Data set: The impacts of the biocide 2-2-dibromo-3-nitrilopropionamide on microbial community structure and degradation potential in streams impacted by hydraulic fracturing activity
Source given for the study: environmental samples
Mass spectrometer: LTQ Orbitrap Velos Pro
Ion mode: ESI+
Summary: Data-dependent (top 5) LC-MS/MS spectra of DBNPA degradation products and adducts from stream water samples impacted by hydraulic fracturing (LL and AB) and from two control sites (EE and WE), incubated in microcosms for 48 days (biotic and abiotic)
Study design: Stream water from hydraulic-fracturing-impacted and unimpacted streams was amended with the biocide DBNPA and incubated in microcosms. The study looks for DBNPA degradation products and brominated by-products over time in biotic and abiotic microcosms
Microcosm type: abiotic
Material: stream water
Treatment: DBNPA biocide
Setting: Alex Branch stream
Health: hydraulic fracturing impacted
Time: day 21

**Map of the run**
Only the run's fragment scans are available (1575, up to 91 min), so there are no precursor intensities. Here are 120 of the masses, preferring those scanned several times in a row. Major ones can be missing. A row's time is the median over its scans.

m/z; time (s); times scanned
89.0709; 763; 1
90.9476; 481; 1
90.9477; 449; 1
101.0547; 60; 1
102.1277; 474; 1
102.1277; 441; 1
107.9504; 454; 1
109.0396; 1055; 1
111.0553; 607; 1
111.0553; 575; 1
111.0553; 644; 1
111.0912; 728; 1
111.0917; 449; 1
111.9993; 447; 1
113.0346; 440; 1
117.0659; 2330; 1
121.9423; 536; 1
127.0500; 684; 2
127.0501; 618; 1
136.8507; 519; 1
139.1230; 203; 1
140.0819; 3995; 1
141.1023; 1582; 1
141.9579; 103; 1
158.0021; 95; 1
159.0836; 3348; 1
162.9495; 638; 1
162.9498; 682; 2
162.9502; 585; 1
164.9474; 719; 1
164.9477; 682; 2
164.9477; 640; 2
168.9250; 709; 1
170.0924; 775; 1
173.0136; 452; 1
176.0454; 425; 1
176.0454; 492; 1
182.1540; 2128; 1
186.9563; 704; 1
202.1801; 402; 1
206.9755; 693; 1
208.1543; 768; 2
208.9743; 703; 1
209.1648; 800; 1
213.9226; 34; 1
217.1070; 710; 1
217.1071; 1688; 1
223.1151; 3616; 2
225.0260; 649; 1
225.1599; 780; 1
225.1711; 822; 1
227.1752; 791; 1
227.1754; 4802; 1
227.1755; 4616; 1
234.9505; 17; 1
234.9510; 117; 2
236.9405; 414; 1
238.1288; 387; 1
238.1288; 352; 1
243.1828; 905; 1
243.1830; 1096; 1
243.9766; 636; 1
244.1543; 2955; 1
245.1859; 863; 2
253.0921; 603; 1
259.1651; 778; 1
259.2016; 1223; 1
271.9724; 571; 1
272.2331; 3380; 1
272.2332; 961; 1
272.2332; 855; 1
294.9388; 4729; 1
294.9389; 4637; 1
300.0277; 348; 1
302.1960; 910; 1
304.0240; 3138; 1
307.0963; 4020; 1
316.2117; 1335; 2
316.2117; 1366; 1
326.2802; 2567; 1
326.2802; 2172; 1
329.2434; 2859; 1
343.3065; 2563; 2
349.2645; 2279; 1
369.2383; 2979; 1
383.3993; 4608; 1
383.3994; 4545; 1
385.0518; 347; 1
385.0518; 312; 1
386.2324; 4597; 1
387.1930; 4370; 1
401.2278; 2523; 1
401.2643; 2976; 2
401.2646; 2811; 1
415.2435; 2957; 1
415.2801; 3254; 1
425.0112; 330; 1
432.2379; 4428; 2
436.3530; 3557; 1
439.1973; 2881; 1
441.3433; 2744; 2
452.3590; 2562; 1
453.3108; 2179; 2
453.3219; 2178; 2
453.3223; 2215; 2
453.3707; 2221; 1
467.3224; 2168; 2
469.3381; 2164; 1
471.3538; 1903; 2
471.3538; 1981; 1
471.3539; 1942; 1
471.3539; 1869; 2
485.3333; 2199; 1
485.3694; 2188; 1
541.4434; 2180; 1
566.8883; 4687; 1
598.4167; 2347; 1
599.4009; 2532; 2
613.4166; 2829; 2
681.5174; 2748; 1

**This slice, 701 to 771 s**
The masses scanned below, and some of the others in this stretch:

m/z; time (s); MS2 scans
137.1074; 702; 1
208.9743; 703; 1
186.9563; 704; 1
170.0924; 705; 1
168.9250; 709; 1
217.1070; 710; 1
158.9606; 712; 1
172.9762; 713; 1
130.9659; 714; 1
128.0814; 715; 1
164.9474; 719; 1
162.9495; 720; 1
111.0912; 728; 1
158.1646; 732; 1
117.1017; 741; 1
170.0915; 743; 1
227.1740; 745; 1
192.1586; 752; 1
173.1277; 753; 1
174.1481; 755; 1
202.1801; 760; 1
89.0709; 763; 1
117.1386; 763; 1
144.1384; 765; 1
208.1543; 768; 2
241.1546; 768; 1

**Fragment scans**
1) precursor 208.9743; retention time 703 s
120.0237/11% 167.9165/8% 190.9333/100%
Likely inorganic or metal-containing ion.

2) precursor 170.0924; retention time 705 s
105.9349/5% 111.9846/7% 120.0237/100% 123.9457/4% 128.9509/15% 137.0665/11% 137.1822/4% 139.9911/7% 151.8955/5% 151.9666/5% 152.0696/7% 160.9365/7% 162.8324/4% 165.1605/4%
Tentative composition C7H12N3O2+. Much of the strong signal is not assigned to this ion.

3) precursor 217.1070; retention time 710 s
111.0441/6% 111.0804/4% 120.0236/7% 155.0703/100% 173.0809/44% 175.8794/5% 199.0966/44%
Tentative composition C10H17O5+. The call may need more than this one scan.
Annotated peaks:
- 111.0441: C6H7O2+
- 111.0804: C7H11O+
- 155.0703: C8H11O3+ (loss of C2H6O2)
- 173.0809: C8H13O4+ (loss of C2H4O)
- 199.0966: C10H15O4+ (loss of H2O)
Chance of each structure:
- bis(2-hydroxyethyl) hexanedioate, O=C(CCCCC(=O)OCCO)OCCO as [M+H-H2O]+, p=10%
- Lactone G (AA-DEG), O=C1CCCCC(=O)OCCOCCO1 as [M+H]+, p=10%
- 6-[2-(2-hydroxyethoxy)ethoxy]-6-oxohexanoic acid, O=C(O)CCCCC(=O)OCCOCCO as [M+H-H2O]+, p=7%
- none of these, p=73%

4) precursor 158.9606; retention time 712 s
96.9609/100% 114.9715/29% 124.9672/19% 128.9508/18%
Likely inorganic or metal-containing ion.

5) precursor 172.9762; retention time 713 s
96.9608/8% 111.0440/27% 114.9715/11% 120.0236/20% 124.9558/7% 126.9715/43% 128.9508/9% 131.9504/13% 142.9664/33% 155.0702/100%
Reads as iron adduct ion (FeC4H7NO3+).

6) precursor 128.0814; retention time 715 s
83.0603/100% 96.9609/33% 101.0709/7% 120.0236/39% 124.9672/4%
Precursor loses CH3NO to 83.0603. Small ions: 101.0709 C4H9N2O+, 83.0603 C4H7N2+. No confident formula. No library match.

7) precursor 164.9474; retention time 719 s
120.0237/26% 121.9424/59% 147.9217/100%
Likely inorganic or metal-containing ion.

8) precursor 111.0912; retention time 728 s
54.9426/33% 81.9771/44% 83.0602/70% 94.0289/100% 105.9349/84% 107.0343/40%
Tentative composition C6H11N2+. Much of the strong signal is not assigned to this ion.

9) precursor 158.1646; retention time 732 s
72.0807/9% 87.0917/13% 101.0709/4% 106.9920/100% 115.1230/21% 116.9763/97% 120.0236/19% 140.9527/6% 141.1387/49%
Tentative composition C8H20N3+. Much of the strong signal is not assigned to this ion.

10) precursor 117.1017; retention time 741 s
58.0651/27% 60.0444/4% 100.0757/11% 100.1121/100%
Likely formula C5H12N2O ([M+H]+, ion C5H13N2O+). Much of the strong signal is not assigned to this ion.

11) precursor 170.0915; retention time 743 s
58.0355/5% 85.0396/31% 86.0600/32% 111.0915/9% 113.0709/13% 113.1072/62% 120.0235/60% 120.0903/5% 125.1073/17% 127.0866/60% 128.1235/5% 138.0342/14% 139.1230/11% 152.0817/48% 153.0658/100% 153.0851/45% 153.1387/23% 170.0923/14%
Tentative composition C7H12N3O2+.
Annotated peaks:
- 85.0396: C3H5N2O+ (loss of C4H7NO)
- 86.0600: C4H8NO+ (loss of C3H4N2O)
- 111.0915: C6H11N2+ (loss of CHNO2)
- 113.0709: C5H9N2O+ (loss of C2H3NO)
- 127.0866: C6H11N2O+ (loss of HNCO)
- 152.0817: C7H10N3O+ (loss of H2O)
- 153.0658: C7H9N2O2+ (loss of NH3)
- 170.0923: C7H12N3O2+ precursor
Chance of each structure for C7H11N3O2 [M+H]+:
- 4-acetyl-4-amino-5-methyl-1,3-dihydropyrimidin-2-one, CC(=O)C1(N)NC(=O)NC=C1C, p=17%
- 3-ethyl-1-methyl-5-oxo-4H-pyrazole-4-carboxamide, CCC1=NN(C)C(=O)C1C(N)=O, p=9%
- none of these, p=74%

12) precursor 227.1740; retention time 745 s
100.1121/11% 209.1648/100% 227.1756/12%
Likely formula C12H22N2O2 ([M+H]+, ion C12H23N2O2+).
Annotated peaks:
- 100.1121: C6H14N+
- 209.1648: C12H21N2O+ (loss of H2O)
- 227.1756: C12H23N2O2+ precursor
Chance of each structure for C12H22N2O2 [M+H]+:
- 1,8-diazacyclotetradecane-2,7-dione, O=C1CCCCC(=O)NCCCCCCN1, p=23%
- none of these, p=77%

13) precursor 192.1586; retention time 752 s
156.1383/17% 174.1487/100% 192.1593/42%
[M+H]+ of C9H21NO3; a weak lead is Triisopropanolamine, CC(O)CN(CC(C)O)CC(C)O or something close to it. Likely class: Organonitrogen compounds.
Annotated peaks:
- 156.1383: C9H18NO+ (loss of 2 H2O)
- 174.1487: C9H20NO2+ (loss of H2O)
- 192.1593: C9H22NO3+ precursor
Chance of each structure for C9H21NO3 [M+H]+:
- Triisopropanolamine, CC(O)CN(CC(C)O)CC(C)O, p=26%
- none of these, p=74%

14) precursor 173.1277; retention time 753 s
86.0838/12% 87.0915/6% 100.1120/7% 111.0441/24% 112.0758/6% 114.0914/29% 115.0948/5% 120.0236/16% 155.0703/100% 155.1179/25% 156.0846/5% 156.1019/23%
Likely formula C8H16N2O2 ([M+H]+, ion C8H17N2O2+). Much of the strong signal is not assigned to this ion.

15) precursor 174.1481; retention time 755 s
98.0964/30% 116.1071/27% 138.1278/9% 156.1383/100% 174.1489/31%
Comes out with scan 13, and together they fit one molecule, C9H21NO3, as [M+H]+ there and [M+H-H2O]+ here. That would make the ion C9H20NO2+.
Annotated peaks:
- 98.0964: C6H12N+ (loss of C3H8O2)
- 116.1071: C6H14NO+ (loss of C3H6O)
- 138.1278: C9H16N+ (loss of 2 H2O)
- 156.1383: C9H18NO+ (loss of H2O)
- 174.1489: C9H20NO2+ precursor

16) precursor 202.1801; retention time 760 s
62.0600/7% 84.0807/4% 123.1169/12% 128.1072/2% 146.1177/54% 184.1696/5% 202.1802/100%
[M+H]+ of C11H23NO2; a weak lead is 4-Hydroxy-1-(2-hydroxyethyl)-2,2,6,6-tetramethylpiperidine, CC1(C)CC(O)CC(C)(C)N1CCO or something close to it.
Annotated peaks:
- 62.0600: C2H8NO+
- 84.0807: C5H10N+
- 123.1169: C9H15+
- 128.1072: C7H14NO+ (loss of C4H10O)
- 146.1177: C7H16NO2+ (loss of C4H8)
- 184.1696: C11H22NO+ (loss of H2O)
- 202.1802: C11H24NO2+ precursor
Chance of each structure for C11H23NO2 [M+H]+:
- 4-Hydroxy-1-(2-hydroxyethyl)-2,2,6,6-tetramethylpiperidine, CC1(C)CC(O)CC(C)(C)N1CCO, p=36%
- 1-(1-hydroxyethyl)-2,2,6,6-tetramethylpiperidin-4-ol, CC(O)N1C(C)(C)CC(O)CC1(C)C, p=6%
- 1-(2-hydroxyethyl)-2,2,5,5-tetramethylpiperidin-4-ol, CC1(C)CN(CCO)C(C)(C)CC1O, p=5%
- none of these, p=53%

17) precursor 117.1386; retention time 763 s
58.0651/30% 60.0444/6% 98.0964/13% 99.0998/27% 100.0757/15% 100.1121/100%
Likely formula C6H16N2 ([M+H]+, ion C6H17N2+). Likely class: Organonitrogen compounds.
Annotated peaks:
- 58.0651: C3H8N+ (loss of C3H9N)
- 100.1121: C6H14N+ (loss of NH3)
Chance of each structure for C6H16N2 [M+H]+:
- 1,6-Hexanediamine, NCCCCCCN, p=8%
- n1-Methylpentane-1,5-diamine, CNCCCCCN, p=4%
- N'-propylpropane-1,3-diamine, CCCNCCCN, p=4%
- none of these, p=84%

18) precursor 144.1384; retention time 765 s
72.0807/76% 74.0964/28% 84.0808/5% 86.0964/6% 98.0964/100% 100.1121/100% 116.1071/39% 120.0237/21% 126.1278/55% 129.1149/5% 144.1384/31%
Likely formula C8H17NO ([M+H]+, ion C8H18NO+).
Annotated peaks:
- 72.0807: C4H10N+ (loss of C4H8O)
- 74.0964: C4H12N+ (loss of C4H6O)
- 84.0808: C5H10N+ (loss of C3H8O)
- 86.0964: C5H12N+ (loss of C3H6O)
- 98.0964: C6H12N+ (loss of C2H6O)
- 100.1121: C6H14N+ (loss of C2H4O)
- 116.1071: C6H14NO+ (loss of C2H4)
- 126.1278: C8H16N+ (loss of H2O)
- 144.1384: C8H18NO+ precursor
Chance of each structure for C8H17NO [M+H]+:
- 3-(diethylamino)butan-2-one, CCN(CC)C(C)C(C)=O, p=13%
- none of these, p=87%

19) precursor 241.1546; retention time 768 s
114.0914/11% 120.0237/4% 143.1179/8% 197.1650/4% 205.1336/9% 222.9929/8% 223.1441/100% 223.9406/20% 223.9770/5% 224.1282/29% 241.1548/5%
Likely formula C12H20N2O3 ([M+H]+, ion C12H21N2O3+).
Annotated peaks:
- 114.0914: C6H12NO+
- 143.1179: C7H15N2O+ (loss of C5H6O2)
- 197.1650: C11H21N2O+ (loss of CO2)
- 205.1336: C12H17N2O+ (loss of 2 H2O)
- 223.1441: C12H19N2O2+ (loss of H2O)
- 224.1282: C12H18NO3+ (loss of NH3)
- 241.1548: C12H21N2O3+ precursor

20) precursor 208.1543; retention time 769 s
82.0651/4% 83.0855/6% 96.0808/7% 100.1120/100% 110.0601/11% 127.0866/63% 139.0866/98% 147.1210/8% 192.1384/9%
The ion is C9H22NO4+. A better scan would help confirm this. Much of the strong signal is not assigned to this ion.

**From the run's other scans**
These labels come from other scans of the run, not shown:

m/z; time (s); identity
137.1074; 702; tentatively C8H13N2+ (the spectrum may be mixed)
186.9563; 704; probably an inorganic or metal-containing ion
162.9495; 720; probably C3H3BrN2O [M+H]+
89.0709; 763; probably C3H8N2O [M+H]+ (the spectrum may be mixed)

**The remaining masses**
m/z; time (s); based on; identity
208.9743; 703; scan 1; probably an inorganic or metal-containing ion
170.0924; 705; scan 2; tentatively C7H12N3O2+ (the spectrum may be mixed)
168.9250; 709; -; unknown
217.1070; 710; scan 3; tentatively C10H17O5+
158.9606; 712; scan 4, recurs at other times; probably an inorganic or metal-containing ion (perhaps background, or a peak's tail)
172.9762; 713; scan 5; probably an iron adduct ion
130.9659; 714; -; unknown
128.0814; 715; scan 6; unknown
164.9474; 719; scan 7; probably an inorganic or metal-containing ion
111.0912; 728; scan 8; tentatively C6H11N2+ (the spectrum may be mixed)
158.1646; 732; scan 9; tentatively C8H20N3+ (the spectrum may be mixed)
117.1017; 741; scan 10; probably C5H12N2O [M+H]+ (the spectrum may be mixed)
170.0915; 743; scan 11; tentatively C7H12N3O2+
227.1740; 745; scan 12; probably C12H22N2O2 [M+H]+
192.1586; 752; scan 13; tentatively Triisopropanolamine or an isomer, C9H21NO3 [M+H]+, usually a lab contaminant
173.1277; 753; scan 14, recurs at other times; probably C8H16N2O2 [M+H]+ (the spectrum may be mixed) (perhaps background, or a peak's tail)
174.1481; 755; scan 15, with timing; probably [M+H-H2O]+ of the molecule that gives 192.1586 (tentatively Triisopropanolamine or an isomer), usually a lab contaminant
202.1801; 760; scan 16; tentatively 4-Hydroxy-1-(2-hydroxyethyl)-2,2,6,6-tetramethylpiperidine or an isomer, C11H23NO2 [M+H]+, usually a lab contaminant
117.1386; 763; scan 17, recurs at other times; probably C6H16N2 [M+H]+ (perhaps background, or a peak's tail)
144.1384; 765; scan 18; probably C8H17NO [M+H]+
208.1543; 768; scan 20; probably C9H22NO4+ (the spectrum may be mixed)
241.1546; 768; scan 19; probably C12H20N2O3 [M+H]+

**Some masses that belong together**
- At 752 s, 2 masses probably come from one molecule, tentatively Triisopropanolamine or an isomer (C9H21NO3), usually a lab contaminant: 192.1586 [M+H]+ and 174.1481 [M+H-H2O]+.